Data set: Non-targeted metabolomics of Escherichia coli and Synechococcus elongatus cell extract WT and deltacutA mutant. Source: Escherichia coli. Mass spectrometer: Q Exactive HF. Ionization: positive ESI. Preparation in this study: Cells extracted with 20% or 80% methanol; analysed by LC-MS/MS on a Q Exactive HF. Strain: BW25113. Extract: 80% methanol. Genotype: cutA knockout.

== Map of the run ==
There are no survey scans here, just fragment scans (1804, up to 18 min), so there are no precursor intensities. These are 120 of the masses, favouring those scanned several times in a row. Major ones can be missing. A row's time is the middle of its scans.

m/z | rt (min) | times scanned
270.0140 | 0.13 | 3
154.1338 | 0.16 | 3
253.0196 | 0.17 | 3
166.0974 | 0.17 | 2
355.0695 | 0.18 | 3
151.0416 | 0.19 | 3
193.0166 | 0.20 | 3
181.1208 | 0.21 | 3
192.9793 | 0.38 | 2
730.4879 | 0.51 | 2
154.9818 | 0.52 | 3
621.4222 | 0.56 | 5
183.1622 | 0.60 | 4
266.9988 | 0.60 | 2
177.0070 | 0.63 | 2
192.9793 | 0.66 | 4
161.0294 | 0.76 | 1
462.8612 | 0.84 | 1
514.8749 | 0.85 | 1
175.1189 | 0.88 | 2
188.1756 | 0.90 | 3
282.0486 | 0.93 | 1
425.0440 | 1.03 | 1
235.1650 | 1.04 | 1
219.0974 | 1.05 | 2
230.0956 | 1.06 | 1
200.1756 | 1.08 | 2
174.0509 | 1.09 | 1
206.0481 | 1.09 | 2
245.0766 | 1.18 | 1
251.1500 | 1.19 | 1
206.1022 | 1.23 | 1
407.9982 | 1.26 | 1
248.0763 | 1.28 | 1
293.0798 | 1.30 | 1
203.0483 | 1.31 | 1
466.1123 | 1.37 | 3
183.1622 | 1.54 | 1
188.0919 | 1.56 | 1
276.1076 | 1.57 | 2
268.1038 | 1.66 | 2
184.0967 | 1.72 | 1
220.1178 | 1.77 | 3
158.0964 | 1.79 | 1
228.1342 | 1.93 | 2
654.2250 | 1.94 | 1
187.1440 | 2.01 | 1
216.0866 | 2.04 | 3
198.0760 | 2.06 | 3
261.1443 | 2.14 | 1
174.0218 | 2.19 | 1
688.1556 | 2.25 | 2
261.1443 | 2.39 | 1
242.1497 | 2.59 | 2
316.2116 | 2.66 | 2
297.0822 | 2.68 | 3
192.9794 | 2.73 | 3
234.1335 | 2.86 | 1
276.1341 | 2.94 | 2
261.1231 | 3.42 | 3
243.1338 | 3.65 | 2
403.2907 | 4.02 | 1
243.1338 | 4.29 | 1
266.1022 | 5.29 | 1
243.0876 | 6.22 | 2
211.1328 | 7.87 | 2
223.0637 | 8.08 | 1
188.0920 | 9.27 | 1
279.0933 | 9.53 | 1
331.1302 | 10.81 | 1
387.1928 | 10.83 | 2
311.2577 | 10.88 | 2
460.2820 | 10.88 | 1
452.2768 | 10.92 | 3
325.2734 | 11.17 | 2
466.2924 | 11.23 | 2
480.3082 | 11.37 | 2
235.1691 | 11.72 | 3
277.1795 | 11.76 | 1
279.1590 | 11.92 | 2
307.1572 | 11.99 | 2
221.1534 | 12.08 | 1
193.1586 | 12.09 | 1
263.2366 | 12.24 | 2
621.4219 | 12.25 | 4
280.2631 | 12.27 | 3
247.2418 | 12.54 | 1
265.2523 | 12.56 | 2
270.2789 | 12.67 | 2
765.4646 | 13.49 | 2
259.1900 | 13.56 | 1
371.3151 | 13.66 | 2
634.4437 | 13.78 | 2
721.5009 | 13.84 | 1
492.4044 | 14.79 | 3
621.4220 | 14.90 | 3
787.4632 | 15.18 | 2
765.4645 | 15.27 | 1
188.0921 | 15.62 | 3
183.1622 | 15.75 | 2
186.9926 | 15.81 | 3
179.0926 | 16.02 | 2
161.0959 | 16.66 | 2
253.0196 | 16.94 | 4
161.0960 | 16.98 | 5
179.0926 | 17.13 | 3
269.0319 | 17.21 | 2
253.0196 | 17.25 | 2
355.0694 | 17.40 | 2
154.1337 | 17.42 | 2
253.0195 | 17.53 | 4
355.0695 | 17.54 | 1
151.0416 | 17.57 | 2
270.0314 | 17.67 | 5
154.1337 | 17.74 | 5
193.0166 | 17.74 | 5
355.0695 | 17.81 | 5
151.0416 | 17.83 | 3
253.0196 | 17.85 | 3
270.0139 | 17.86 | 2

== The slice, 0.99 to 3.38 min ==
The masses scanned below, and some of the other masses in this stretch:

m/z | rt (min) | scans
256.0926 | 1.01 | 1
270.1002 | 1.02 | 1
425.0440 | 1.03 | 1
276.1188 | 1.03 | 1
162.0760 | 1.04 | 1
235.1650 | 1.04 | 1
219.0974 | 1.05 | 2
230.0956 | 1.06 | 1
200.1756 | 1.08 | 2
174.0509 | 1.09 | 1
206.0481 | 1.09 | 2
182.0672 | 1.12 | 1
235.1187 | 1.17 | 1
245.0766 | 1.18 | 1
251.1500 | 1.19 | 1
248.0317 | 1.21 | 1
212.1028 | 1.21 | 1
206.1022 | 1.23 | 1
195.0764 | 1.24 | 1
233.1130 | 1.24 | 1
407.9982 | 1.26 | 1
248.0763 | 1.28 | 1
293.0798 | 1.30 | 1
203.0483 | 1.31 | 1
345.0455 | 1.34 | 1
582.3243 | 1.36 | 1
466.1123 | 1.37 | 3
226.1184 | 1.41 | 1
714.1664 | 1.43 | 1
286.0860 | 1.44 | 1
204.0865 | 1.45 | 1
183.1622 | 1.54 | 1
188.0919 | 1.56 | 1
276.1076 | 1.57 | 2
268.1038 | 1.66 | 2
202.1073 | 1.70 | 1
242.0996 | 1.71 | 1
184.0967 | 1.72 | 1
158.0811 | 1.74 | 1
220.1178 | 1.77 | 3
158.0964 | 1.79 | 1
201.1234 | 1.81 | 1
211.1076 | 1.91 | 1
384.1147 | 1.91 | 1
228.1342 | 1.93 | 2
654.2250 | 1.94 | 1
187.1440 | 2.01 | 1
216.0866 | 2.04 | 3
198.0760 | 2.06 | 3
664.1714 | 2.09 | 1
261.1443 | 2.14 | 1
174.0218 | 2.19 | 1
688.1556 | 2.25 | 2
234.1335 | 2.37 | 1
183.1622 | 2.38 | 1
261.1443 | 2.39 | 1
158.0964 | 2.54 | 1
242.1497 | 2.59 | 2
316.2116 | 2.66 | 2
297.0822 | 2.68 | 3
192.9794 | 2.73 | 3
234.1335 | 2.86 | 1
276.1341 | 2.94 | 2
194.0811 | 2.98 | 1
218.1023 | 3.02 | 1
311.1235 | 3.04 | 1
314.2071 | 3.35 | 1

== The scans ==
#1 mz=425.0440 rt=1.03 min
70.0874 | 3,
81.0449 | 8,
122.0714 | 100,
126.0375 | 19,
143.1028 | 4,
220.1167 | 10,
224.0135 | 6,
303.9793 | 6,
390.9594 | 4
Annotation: Composition C12H19N4O7P2S+; not identified further. (p = 1.00).
Peaks:
m/z 126.0375 C6H8NS+
m/z 122.0714 C6H8N3+
m/z 81.0449 C4H5N2+

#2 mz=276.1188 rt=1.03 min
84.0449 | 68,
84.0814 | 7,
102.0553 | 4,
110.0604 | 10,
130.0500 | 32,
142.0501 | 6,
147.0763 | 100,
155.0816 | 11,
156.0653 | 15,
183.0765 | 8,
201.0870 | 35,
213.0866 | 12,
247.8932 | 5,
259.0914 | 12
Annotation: Composition C10H18N3O6+; not identified further. (p = 1.00). Likely class: Carboxylic acids and derivatives.
Peaks:
m/z 213.0866 C9H13N2O4+ loss of CH5NO2
m/z 201.0870 C8H13N2O4+ loss of C2H5NO2
m/z 183.0765 C8H11N2O3+ loss of C2H7NO3
m/z 156.0653 C7H10NO3+
m/z 155.0816 C7H11N2O2+
m/z 147.0763 C5H11N2O3+
m/z 142.0501 C6H8NO3+
m/z 130.0500 C5H8NO3+
m/z 110.0604 C6H8NO+
m/z 102.0553 C4H8NO2+
m/z 84.0814 C5H10N+
m/z 84.0449 C4H6NO+

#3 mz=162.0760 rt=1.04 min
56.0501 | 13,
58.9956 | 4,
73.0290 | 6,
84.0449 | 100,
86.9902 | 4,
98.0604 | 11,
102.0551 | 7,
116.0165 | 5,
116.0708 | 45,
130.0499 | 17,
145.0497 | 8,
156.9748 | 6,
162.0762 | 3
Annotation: Neutral formula C6H11NO4 ([M+H]+); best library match Glutamic acid gamma methyl ester, SMILES COC(=O)CCC(N)C(=O)O.
Peaks:
m/z 162.0762 precursor
m/z 145.0497 C6H9O4+ loss of NH3
m/z 130.0499 C5H8NO3+ loss of CH4O
m/z 116.0708 C5H10NO2+ loss of CH2O2
m/z 102.0551 C4H8NO2+ (*CCC(N)C(=O)O)
m/z 98.0604 C5H8NO+ loss of CH2O2 + H2O
m/z 84.0449 C4H6NO+ loss of C2H6O3
m/z 56.0501 C3H6N+

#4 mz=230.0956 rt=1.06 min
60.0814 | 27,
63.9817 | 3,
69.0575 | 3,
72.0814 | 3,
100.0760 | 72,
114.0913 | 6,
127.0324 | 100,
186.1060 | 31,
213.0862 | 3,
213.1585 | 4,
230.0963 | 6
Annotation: Composition C9H16N3O2S+; not identified further. (p = 1.00).
Peaks:
m/z 230.0963 precursor
m/z 186.1060 C8H16N3S+ loss of CO2
m/z 127.0324 C5H7N2S+
m/z 114.0913 C6H12NO+
m/z 100.0760 C5H10NO+
m/z 60.0814 C3H10N+

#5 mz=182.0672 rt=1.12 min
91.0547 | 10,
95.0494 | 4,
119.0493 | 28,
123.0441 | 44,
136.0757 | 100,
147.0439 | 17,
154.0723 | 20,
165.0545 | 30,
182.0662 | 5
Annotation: Composition C6H8N5O2+; not identified further. This scan alone may not settle the call.

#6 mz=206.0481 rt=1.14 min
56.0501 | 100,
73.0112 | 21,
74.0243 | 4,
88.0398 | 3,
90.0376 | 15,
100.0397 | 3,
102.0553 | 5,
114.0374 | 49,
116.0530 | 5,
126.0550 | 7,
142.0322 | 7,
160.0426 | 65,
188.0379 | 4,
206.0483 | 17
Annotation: Likely formula C7H11NO4S ([M+H]+, ion C7H12NO4S+). (p = 0.98). Likely class: Carboxylic acids and derivatives.
Peaks:
m/z 206.0483 precursor
m/z 188.0379 C7H10NO3S+ loss of H2O
m/z 160.0426 C6H10NO2S+ loss of CH2O2
m/z 142.0322 C6H8NOS+ loss of CH2O2 + H2O
m/z 126.0550 C6H8NO2+ loss of CH4O2S
m/z 116.0530 C5H10NS+ loss of C2H2O4
m/z 114.0374 C5H8NS+ loss of C2H4O4
m/z 102.0553 C4H8NO2+
m/z 90.0376 C3H8NS+
m/z 73.0112 C3H5S+
m/z 56.0501 C3H6N+
Possible structures for C7H11NO4S [M+H]+ (probability):
0.16 CC1(C(=O)O)NC(C(=O)O)CCS1 (in silico)
0.16 1,4-thiazepane-3,5-dicarboxylic acid, O=C(O)C1CCSCC(C(=O)O)N1
0.04 2-ethyl-1,3-thiazolidine-2,4-dicarboxylic acid, CCC1(C(=O)O)NC(C(=O)O)CS1
0.64 other

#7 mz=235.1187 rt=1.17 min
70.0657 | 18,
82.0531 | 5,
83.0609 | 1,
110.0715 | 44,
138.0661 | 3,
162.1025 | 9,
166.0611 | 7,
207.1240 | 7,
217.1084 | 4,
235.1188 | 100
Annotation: Level 2: Cyclo(his-pro) | C11H14N4O2 | [M+H]+ | O=C1NC(Cc2cnc[nH]2)C(=O)N2CCCC12.
Peaks:
m/z 235.1188 precursor
m/z 217.1084 C11H13N4O+ loss of H2O
m/z 207.1240 C10H15N4O+ loss of CO
m/z 166.0611 C7H8N3O2+ loss of C4H7N
m/z 162.1025 C9H12N3+ loss of C2H3NO2
m/z 138.0661 C6H8N3O+ loss of C5H7NO
m/z 110.0715 C5H8N3+
m/z 70.0657 C4H8N+

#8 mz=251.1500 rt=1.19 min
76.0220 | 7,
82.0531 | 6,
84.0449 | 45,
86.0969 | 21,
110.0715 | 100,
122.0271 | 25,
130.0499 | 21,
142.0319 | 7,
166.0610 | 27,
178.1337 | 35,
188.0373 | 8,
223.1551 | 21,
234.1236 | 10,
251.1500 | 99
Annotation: Ion formula probably C12H19N4O2+. (p = 0.89).
Peaks:
m/z 251.1500 precursor
m/z 234.1236 C12H16N3O2+ loss of NH3
m/z 223.1551 C11H19N4O+ loss of CO
m/z 178.1337 C10H16N3+ loss of C2H3NO2
m/z 166.0610 C7H8N3O2+ loss of C5H11N
m/z 110.0715 C5H8N3+
m/z 86.0969 C5H12N+
m/z 84.0449 C4H6NO+

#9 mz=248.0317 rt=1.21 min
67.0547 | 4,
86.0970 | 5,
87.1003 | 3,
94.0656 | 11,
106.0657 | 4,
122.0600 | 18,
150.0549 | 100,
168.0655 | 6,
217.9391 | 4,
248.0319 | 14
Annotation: [M+H]+, C8H10NO6P, Cc1ncc(COP(=O)(O)O)c(C=O)c1O, Pyridoxal 5'-phosphate [level 2].
Peaks:
m/z 248.0319 precursor
m/z 168.0655 C8H10NO3+ (*OCc1cnc(C)c(O)c1C=O)
m/z 150.0549 C8H8NO2+ (*Cc1cnc(C)c(O)c1C=O)
m/z 122.0600 C7H8NO+
m/z 106.0657 C7H8N+
m/z 94.0656 C6H8N+
m/z 67.0547 C5H7+

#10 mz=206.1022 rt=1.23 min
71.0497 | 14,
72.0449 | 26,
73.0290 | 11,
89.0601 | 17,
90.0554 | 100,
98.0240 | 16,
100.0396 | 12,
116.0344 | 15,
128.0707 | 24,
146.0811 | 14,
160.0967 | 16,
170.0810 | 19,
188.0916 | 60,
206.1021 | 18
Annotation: Likely formula C8H15NO5 ([M+H]+, ion C8H16NO5+). (p = 1.00). Likely class: Carboxylic acids and derivatives.
Peaks:
m/z 206.1021 precursor
m/z 188.0916 C8H14NO4+ loss of H2O
m/z 170.0810 C8H12NO3+ loss of 2 H2O
m/z 160.0967 C7H14NO3+ loss of CH2O2
m/z 146.0811 C6H12NO3+ loss of C2H4O2
m/z 128.0707 C6H10NO2+ loss of C2H6O3
m/z 116.0344 C4H6NO3+ loss of C4H10O2
m/z 100.0396 C4H6NO2+
m/z 98.0240 C4H4NO2+
m/z 90.0554 C3H8NO2+
m/z 89.0601 C4H9O2+
m/z 73.0290 C3H5O2+
m/z 72.0449 C3H6NO+
m/z 71.0497 C4H7O+
Possible structures for C8H15NO5 [M+H]+ (probability):
0.12 3-[(2,3-dihydroxy-3-methylbutanoyl)amino]propanoic acid, CC(C)(O)C(O)C(=O)NCCC(=O)O
0.05 3-[(2,4-dihydroxy-3-methylbutanoyl)amino]propanoic acid, CC(CO)C(O)C(=O)NCCC(=O)O
0.83 other

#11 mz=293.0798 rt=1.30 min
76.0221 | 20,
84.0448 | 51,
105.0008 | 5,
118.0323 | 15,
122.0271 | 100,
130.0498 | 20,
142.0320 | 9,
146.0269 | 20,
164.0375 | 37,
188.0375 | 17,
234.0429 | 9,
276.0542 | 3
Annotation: Likely formula C10H16N2O6S ([M+H]+, ion C10H17N2O6S+). (p = 0.99).
Peaks:
m/z 234.0429 C8H12NO5S+ loss of C2H5NO
m/z 188.0375 C7H10NO3S+
m/z 164.0375 C5H10NO3S+
m/z 146.0269 C5H8NO2S+
m/z 142.0320 C6H8NOS+
m/z 130.0498 C5H8NO3+
m/z 122.0271 C3H8NO2S+
m/z 118.0323 C4H8NOS+
m/z 105.0008 C3H5O2S+
m/z 84.0448 C4H6NO+
m/z 76.0221 C2H6NS+
Possible structures for C10H16N2O6S [M+H]+ (probability):
0.21 CC(=O)N(C(=O)CCC(N)C(=O)O)C(CS)C(=O)O
0.04 CC(=O)SCC(NC(=O)CCC(N)C(=O)O)C(=O)O
0.03 CC(=O)NC(CSC(=O)CCC(N)C(=O)O)C(=O)O (in silico)
0.03 CC(=O)NC(CCC(=O)NC(CS)C(=O)O)C(=O)O (in silico)
0.69 other

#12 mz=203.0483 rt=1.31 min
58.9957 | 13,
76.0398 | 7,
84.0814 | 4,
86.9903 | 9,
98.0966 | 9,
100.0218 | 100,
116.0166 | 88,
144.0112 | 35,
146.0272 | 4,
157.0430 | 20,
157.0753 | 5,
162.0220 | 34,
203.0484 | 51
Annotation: Composition C7H11N2O3S+; not identified further. (p = 0.99). Likely class: Carboxylic acids and derivatives.
Peaks:
m/z 203.0484 precursor
m/z 162.0220 C5H8NO3S+ loss of C2H3N
m/z 157.0430 C6H9N2OS+ loss of CH2O2
m/z 144.0112 C5H6NO2S+ loss of C2H5NO
m/z 116.0166 C4H6NOS+ loss of C3H5NO2
m/z 100.0218 C4H6NS+
m/z 86.9903 C3H3OS+
m/z 84.0814 C5H10N+
m/z 76.0398 C2H6NO2+
m/z 58.9957 C2H3S+

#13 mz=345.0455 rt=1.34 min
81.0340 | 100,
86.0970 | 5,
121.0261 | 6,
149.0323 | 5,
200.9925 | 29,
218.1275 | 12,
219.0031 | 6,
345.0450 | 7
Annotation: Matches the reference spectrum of Thymidine 5'-monophosphate. Formula C10H15N2O8P, ion [M+Na]+, structure Cc1cn(C2CC(O)C(COP(=O)(O)O)O2)c(=O)[nH]c1=O.
Peaks:
m/z 345.0450 precursor
m/z 200.9925 C5H7NaO5P+
m/z 149.0323 C5H6N2NaO2+
m/z 121.0261 C5H6NaO2+
m/z 81.0340 C5H5O+

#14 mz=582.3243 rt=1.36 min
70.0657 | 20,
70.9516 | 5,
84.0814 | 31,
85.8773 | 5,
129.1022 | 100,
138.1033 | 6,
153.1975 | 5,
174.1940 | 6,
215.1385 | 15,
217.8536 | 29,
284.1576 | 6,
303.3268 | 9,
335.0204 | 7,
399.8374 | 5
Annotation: Likely formula C26H43N7O8 ([M+H]+, ion C26H44N7O8+). (p = 0.88).
Peaks:
m/z 284.1576 C8H22N5O6+
m/z 215.1385 C10H19N2O3+
m/z 138.1033 C7H12N3+
m/z 129.1022 C6H13N2O+
m/z 84.0814 C5H10N+
m/z 70.0657 C4H8N+
Possible structures for C26H43N7O8 [M+H]+ (probability):
0.21 CC(C)C(NC(=O)C1CCCN1C(=O)C(CCCCN)NC(=O)C(CCC(N)=O)NC(=O)C1CCC(=O)N1)C(=O)O (in silico)
0.79 other

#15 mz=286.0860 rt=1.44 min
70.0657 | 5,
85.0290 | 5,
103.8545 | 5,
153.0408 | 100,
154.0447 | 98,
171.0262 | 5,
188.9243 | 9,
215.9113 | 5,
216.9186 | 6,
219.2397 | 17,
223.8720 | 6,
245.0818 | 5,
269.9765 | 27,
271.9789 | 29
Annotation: Losses from the precursor: C5H8O4 to 154.0447. Low-mass fragments fit 85.0290 C4H5O2+. No formula scored well. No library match.

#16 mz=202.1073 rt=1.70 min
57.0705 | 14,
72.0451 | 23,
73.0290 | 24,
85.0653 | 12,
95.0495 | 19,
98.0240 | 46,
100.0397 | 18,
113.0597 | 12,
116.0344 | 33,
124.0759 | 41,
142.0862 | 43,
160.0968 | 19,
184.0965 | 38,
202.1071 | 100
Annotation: Composition C9H16NO4+; not identified further. (p = 1.00). Likely class: Organooxygen compounds.
Peaks:
m/z 202.1071 precursor
m/z 184.0965 C9H14NO3+ loss of H2O
m/z 160.0968 C7H14NO3+ loss of C2H2O
m/z 142.0862 C7H12NO2+ loss of C2H4O2
m/z 124.0759 C7H10NO+ loss of C2H6O3
m/z 116.0344 C4H6NO3+ loss of C5H10O
m/z 113.0597 C6H9O2+ loss of C3H7NO2
m/z 100.0397 C4H6NO2+
m/z 98.0240 C4H4NO2+
m/z 95.0495 C6H7O+
m/z 85.0653 C5H9O+
m/z 73.0290 C3H5O2+
m/z 72.0451 C3H6NO+
m/z 57.0705 C4H9+

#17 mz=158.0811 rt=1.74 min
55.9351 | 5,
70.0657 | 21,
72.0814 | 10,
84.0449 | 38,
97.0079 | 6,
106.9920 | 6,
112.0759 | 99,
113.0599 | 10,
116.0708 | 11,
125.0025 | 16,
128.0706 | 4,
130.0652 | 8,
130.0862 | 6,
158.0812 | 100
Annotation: Composition C7H12NO3+; not identified further. (p = 1.00).
Peaks:
m/z 158.0812 precursor
m/z 130.0862 C6H12NO2+ loss of CO
m/z 116.0708 C5H10NO2+ loss of C2H2O
m/z 113.0599 C6H9O2+ loss of CH3NO
m/z 112.0759 C6H10NO+ loss of CH2O2
m/z 84.0449 C4H6NO+ loss of C3H6O2
m/z 72.0814 C4H10N+ loss of C3H2O3
m/z 70.0657 C4H8N+ loss of C3H4O3
Possible structures (probability):
0.10 2-(ethylamino)pentanedioic acid, CCNC(CCC(=O)O)C(=O)O as [M+H-H2O]+
0.06 1-ethyl-5-oxopyrrolidine-2-carboxylic acid, CCN1C(=O)CCC1C(=O)O as [M+H]+
0.84 other

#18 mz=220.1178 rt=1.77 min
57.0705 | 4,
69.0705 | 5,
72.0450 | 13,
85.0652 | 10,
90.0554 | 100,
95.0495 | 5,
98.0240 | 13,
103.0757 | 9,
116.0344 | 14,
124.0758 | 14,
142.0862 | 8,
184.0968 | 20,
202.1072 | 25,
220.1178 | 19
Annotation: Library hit: pantothenic acid; C9H17NO5; [M+H]+; C(=O)(O)CCNC(=O)C(O)C(C)(C)CO.
Peaks:
m/z 220.1178 precursor
m/z 202.1072 C9H16NO4+ loss of H2O
m/z 184.0968 C9H14NO3+ loss of 2 H2O
m/z 142.0862 C7H12NO2+ loss of C2H6O3
m/z 124.0758 C7H10NO+
m/z 116.0344 C4H6NO3+ (*C(=O)NCCC(=O)O)
m/z 103.0757 C5H11O2+ (*C(O)C(C)(C)CO)
m/z 98.0240 C4H4NO2+
m/z 95.0495 C6H7O+
m/z 90.0554 C3H8NO2+
m/z 85.0652 C5H9O+
m/z 72.0450 C3H6NO+
m/z 69.0705 C5H9+
m/z 57.0705 C4H9+

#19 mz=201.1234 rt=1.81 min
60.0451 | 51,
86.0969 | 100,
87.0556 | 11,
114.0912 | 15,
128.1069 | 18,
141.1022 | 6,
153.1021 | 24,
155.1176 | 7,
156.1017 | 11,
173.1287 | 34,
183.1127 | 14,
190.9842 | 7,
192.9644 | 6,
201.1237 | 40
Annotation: Likely formula C9H16N2O3 ([M+H]+, ion C9H17N2O3+). (p = 0.90).
Peaks:
m/z 201.1237 precursor
m/z 183.1127 C9H15N2O2+ loss of H2O
m/z 173.1287 C8H17N2O2+ loss of CO
m/z 156.1017 C8H14NO2+ loss of CH3NO
m/z 155.1176 C8H15N2O+ loss of CH2O2
m/z 153.1021 C8H13N2O+ loss of CH4O2
m/z 141.1022 C7H13N2O+ loss of C2H4O2
m/z 128.1069 C7H14NO+ loss of C2H3NO2
m/z 114.0912 C6H12NO+ loss of C3H5NO2
m/z 87.0556 C3H7N2O+
m/z 86.0969 C5H12N+
m/z 60.0451 C2H6NO+

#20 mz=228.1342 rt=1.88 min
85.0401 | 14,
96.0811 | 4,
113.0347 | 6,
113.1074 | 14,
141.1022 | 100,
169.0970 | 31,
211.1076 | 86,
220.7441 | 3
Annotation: Likely formula C10H17N3O3 ([M+H]+, ion C10H18N3O3+). (p = 0.90). Likely class: Carboxylic acids and derivatives.
Peaks:
m/z 211.1076 C10H15N2O3+ loss of NH3
m/z 169.0970 C8H13N2O2+ loss of C2H5NO
m/z 141.1022 C7H13N2O+ loss of C3H5NO2
m/z 113.1074 C6H13N2+
m/z 113.0347 C4H5N2O2+
m/z 85.0401 C3H5N2O+
Possible structures for C10H17N3O3 [M+H]+ (probability):
0.39 Cordycedipeptide A, CCC(C)C1NC(=O)C(CC(N)=O)NC1=O
0.20 CC(C)CC1NC(=O)C(CC(N)=O)NC1=O
0.41 other

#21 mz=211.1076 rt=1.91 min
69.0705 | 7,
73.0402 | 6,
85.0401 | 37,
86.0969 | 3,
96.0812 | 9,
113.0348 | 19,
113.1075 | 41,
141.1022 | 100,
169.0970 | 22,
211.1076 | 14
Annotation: Comes out with scan 20, and together they fit one molecule, C10H17N3O3, as [M+H]+ there and [M+H-NH3]+ here. The ion is then C10H15N2O3+.
Peaks:
m/z 211.1076 precursor
m/z 169.0970 C8H13N2O2+ loss of C2H2O
m/z 141.1022 C7H13N2O+ loss of C3H2O2
m/z 113.1075 C6H13N2+ loss of C4H2O3
m/z 113.0348 C4H5N2O2+ loss of C6H10O
m/z 96.0812 C6H10N+
m/z 85.0401 C3H5N2O+
m/z 73.0402 C2H5N2O+
m/z 69.0705 C5H9+

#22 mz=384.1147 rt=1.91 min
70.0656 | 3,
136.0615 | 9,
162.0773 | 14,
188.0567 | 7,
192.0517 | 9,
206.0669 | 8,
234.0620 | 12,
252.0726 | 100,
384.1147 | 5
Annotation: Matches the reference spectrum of S-N6-succinyladenosine. Formula C14H17N5O8, ion [M+H]+, structure O=C(O)CC(Nc1ncnc2c1ncn2C1OC(CO)C(O)C1O)C(=O)O.
Peaks:
m/z 384.1147 precursor
m/z 252.0726 C9H10N5O4+ (*n1cnc2c(NC(CC(=O)O)C(=O)O)ncnc21)
m/z 192.0517 C7H6N5O2+
m/z 188.0567 C8H6N5O+
m/z 162.0773 C7H8N5+

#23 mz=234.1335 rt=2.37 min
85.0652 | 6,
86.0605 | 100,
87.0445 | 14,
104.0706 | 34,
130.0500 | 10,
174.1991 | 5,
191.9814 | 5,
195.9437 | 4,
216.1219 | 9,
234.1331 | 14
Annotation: C10H19NO5, seen as [M+H]+. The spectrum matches Hopantenic acid, CC(C)(CO)C(O)C(=O)NCCCC(=O)O (MSI level 2).
Peaks:
m/z 234.1331 precursor
m/z 130.0500 C5H8NO3+ (*C(=O)NCCCC(=O)O)
m/z 104.0706 C4H10NO2+ (*NCCCC(=O)O)
m/z 87.0445 C4H7O2+ (*CCCC(=O)O)
m/z 86.0605 C4H8NO+
m/z 85.0652 C5H9O+

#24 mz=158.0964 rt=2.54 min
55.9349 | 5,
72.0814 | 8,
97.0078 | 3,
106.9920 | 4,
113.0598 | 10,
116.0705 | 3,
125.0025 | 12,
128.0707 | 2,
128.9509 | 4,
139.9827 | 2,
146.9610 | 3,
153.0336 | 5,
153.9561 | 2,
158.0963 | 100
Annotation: No formula scored well. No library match.

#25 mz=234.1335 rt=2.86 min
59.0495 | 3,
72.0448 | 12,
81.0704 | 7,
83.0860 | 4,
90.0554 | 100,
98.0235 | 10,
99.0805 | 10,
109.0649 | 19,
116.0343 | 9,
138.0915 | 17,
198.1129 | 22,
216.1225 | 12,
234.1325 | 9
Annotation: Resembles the [M+H]+ spectrum of pantothenic acid (CC(C)(CO)C(O)C(=O)NCCC(=O)O, m/z 220.1179); the precursor differs by +CH2. Ion C10H20NO5+, neutral C10H19NO5. The link is tentative.
Peaks:
m/z 234.1325 precursor
m/z 216.1225 C10H18NO4+ loss of H2O
m/z 198.1129 C10H16NO3+ loss of 2 H2O
m/z 138.0915 C8H12NO+
m/z 116.0343 C4H6NO3+
m/z 109.0649 C7H9O+
m/z 99.0805 C6H11O+
m/z 98.0235 C4H4NO2+
m/z 90.0554 C3H8NO2+
m/z 83.0860 C6H11+
m/z 81.0704 C6H9+
m/z 72.0448 C3H6NO+
m/z 59.0495 C3H7O+

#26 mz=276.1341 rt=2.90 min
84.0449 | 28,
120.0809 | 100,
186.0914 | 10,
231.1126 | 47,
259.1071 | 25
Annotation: Composition C14H18N3O3+; not identified further. (p = 1.00). Likely class: Carboxylic acids and derivatives.
Peaks:
m/z 259.1071 C14H15N2O3+ loss of NH3
m/z 231.1126 C13H15N2O2+ loss of CH3NO
m/z 186.0914 C12H12NO+ loss of C2H6N2O2
m/z 120.0809 C8H10N+
m/z 84.0449 C4H6NO+

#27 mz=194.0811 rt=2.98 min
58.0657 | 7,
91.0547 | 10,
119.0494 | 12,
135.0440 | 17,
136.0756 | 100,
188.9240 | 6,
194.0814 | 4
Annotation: Composition C10H12NO3+; not identified further. (p = 1.00).
Peaks:
m/z 194.0814 precursor
m/z 136.0756 C8H10NO+ loss of C2H2O2
m/z 135.0440 C8H7O2+ loss of C2H5NO
m/z 119.0494 C8H7O+ loss of C2H5NO2
m/z 91.0547 C7H7+
m/z 58.0657 C3H8N+

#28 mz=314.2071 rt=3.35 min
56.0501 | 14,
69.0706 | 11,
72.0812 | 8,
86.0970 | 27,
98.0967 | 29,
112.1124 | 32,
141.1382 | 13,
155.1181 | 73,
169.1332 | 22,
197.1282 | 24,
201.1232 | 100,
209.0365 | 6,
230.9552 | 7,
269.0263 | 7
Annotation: Likely formula C15H27N3O4 ([M+H]+, ion C15H28N3O4+). (p = 0.78).
Peaks:
m/z 201.1232 C9H17N2O3+
m/z 197.1282 C10H17N2O2+
m/z 169.1332 C9H17N2O+
m/z 155.1181 C8H15N2O+
m/z 141.1382 C8H17N2+
m/z 112.1124 C7H14N+
m/z 98.0967 C6H12N+
m/z 86.0970 C5H12N+
m/z 72.0812 C4H10N+
m/z 69.0706 C5H9+
m/z 56.0501 C3H6N+

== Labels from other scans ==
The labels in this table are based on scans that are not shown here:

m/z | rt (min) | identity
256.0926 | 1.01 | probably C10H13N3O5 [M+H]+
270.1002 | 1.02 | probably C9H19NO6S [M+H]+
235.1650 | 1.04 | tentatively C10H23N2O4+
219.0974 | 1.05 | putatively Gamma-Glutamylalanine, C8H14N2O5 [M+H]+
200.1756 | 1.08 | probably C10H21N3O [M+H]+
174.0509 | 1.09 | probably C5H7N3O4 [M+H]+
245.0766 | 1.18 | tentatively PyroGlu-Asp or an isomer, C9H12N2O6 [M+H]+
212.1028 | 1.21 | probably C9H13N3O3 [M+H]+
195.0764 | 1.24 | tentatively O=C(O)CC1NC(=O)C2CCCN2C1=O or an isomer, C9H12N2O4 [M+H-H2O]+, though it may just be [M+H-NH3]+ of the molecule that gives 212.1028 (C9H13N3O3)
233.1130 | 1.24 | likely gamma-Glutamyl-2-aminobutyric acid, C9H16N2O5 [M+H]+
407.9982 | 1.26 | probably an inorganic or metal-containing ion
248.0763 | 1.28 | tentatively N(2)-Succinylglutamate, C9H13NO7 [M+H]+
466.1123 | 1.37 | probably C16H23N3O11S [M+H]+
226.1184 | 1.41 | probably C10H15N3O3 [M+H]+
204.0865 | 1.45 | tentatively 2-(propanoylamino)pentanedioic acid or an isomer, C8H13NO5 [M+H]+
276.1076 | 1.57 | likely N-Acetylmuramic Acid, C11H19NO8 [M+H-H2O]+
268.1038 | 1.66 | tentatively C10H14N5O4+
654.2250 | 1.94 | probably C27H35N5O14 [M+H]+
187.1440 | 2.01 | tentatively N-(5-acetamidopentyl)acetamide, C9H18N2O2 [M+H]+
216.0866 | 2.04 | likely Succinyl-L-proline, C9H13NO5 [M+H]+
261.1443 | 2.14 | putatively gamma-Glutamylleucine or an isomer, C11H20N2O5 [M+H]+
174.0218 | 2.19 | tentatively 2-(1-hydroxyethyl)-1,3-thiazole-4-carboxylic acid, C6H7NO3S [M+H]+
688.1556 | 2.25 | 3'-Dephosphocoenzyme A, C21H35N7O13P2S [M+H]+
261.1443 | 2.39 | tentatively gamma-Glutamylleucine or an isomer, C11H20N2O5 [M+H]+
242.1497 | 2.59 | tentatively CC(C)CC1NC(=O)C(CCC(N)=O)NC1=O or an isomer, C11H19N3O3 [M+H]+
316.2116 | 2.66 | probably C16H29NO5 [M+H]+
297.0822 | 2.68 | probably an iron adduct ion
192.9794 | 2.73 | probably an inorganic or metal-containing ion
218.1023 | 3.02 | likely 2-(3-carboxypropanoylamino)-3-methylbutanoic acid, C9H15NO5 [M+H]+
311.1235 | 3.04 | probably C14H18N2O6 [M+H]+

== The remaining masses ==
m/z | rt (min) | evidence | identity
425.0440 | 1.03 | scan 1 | C12H19N4O7P2S+
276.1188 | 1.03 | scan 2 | C10H18N3O6+
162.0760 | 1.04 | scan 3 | putatively Glutamic acid gamma methyl ester, C6H11NO4 [M+H]+
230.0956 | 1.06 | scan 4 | C9H16N3O2S+
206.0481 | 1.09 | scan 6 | probably C7H11NO4S [M+H]+
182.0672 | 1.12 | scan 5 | probably C6H8N5O2+
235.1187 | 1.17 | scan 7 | putatively Cyclo(his-pro), C11H14N4O2 [M+H]+
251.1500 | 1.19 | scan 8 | tentatively C12H19N4O2+
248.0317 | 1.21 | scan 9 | putatively Pyridoxal 5'-phosphate, C8H10NO6P [M+H]+
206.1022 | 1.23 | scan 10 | probably C8H15NO5 [M+H]+
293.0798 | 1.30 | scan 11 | probably C10H16N2O6S [M+H]+
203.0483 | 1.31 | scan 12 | C7H11N2O3S+
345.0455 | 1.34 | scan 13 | putatively Thymidine 5'-monophosphate, C10H15N2O8P [M+Na]+
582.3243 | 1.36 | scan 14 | probably C26H43N7O8 [M+H]+
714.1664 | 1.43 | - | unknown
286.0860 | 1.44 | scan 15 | unknown
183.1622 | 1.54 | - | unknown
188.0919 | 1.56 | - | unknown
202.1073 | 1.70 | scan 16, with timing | probably [M+H-H2O]+ of the molecule that gives 220.1178 (putatively pantothenic acid)
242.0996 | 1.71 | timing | probably [M+Na]+ of the molecule that gives 220.1178 (putatively pantothenic acid)
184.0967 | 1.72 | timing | probably [M+H-2H2O]+ of the molecule that gives 220.1178 (putatively pantothenic acid)
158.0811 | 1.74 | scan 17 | C7H12NO3+
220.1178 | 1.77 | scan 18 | putatively pantothenic acid, C9H17NO5 [M+H]+
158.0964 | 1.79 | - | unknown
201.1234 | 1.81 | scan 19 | probably C9H16N2O3 [M+H]+
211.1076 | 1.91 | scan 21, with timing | probably [M+H-NH3]+ of the molecule that gives 228.1342 (C10H17N3O3)
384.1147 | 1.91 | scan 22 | putatively S-N6-succinyladenosine, C14H17N5O8 [M+H]+
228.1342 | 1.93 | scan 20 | probably C10H17N3O3 [M+H]+
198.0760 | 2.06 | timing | probably [M+H-H2O]+ of the molecule that gives 216.0866 (likely Succinyl-L-proline)
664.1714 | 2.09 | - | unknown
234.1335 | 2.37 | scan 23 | putatively Hopantenic acid, C10H19NO5 [M+H]+
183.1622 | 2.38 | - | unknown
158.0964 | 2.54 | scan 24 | unknown
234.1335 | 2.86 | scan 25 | probably C10H19NO5 [M+H]+
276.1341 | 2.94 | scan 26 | C14H18N3O3+
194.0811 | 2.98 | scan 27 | C10H12NO3+
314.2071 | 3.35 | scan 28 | probably C15H27N3O4 [M+H]+

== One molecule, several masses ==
- At 1.77 min, 4 masses probably come from one molecule, putatively pantothenic acid (C9H17NO5): 220.1178 [M+H]+, 242.0996 [M+Na]+, 202.1073 [M+H-H2O]+ and 184.0967 [M+H-2H2O]+.
- At 1.93 min, 2 masses probably come from one molecule, C10H17N3O3: 228.1342 [M+H]+ and 211.1076 [M+H-NH3]+.
- At 2.04 min, 2 masses probably come from one molecule, likely Succinyl-L-proline (C9H13NO5): 216.0866 [M+H]+ and 198.0760 [M+H-H2O]+.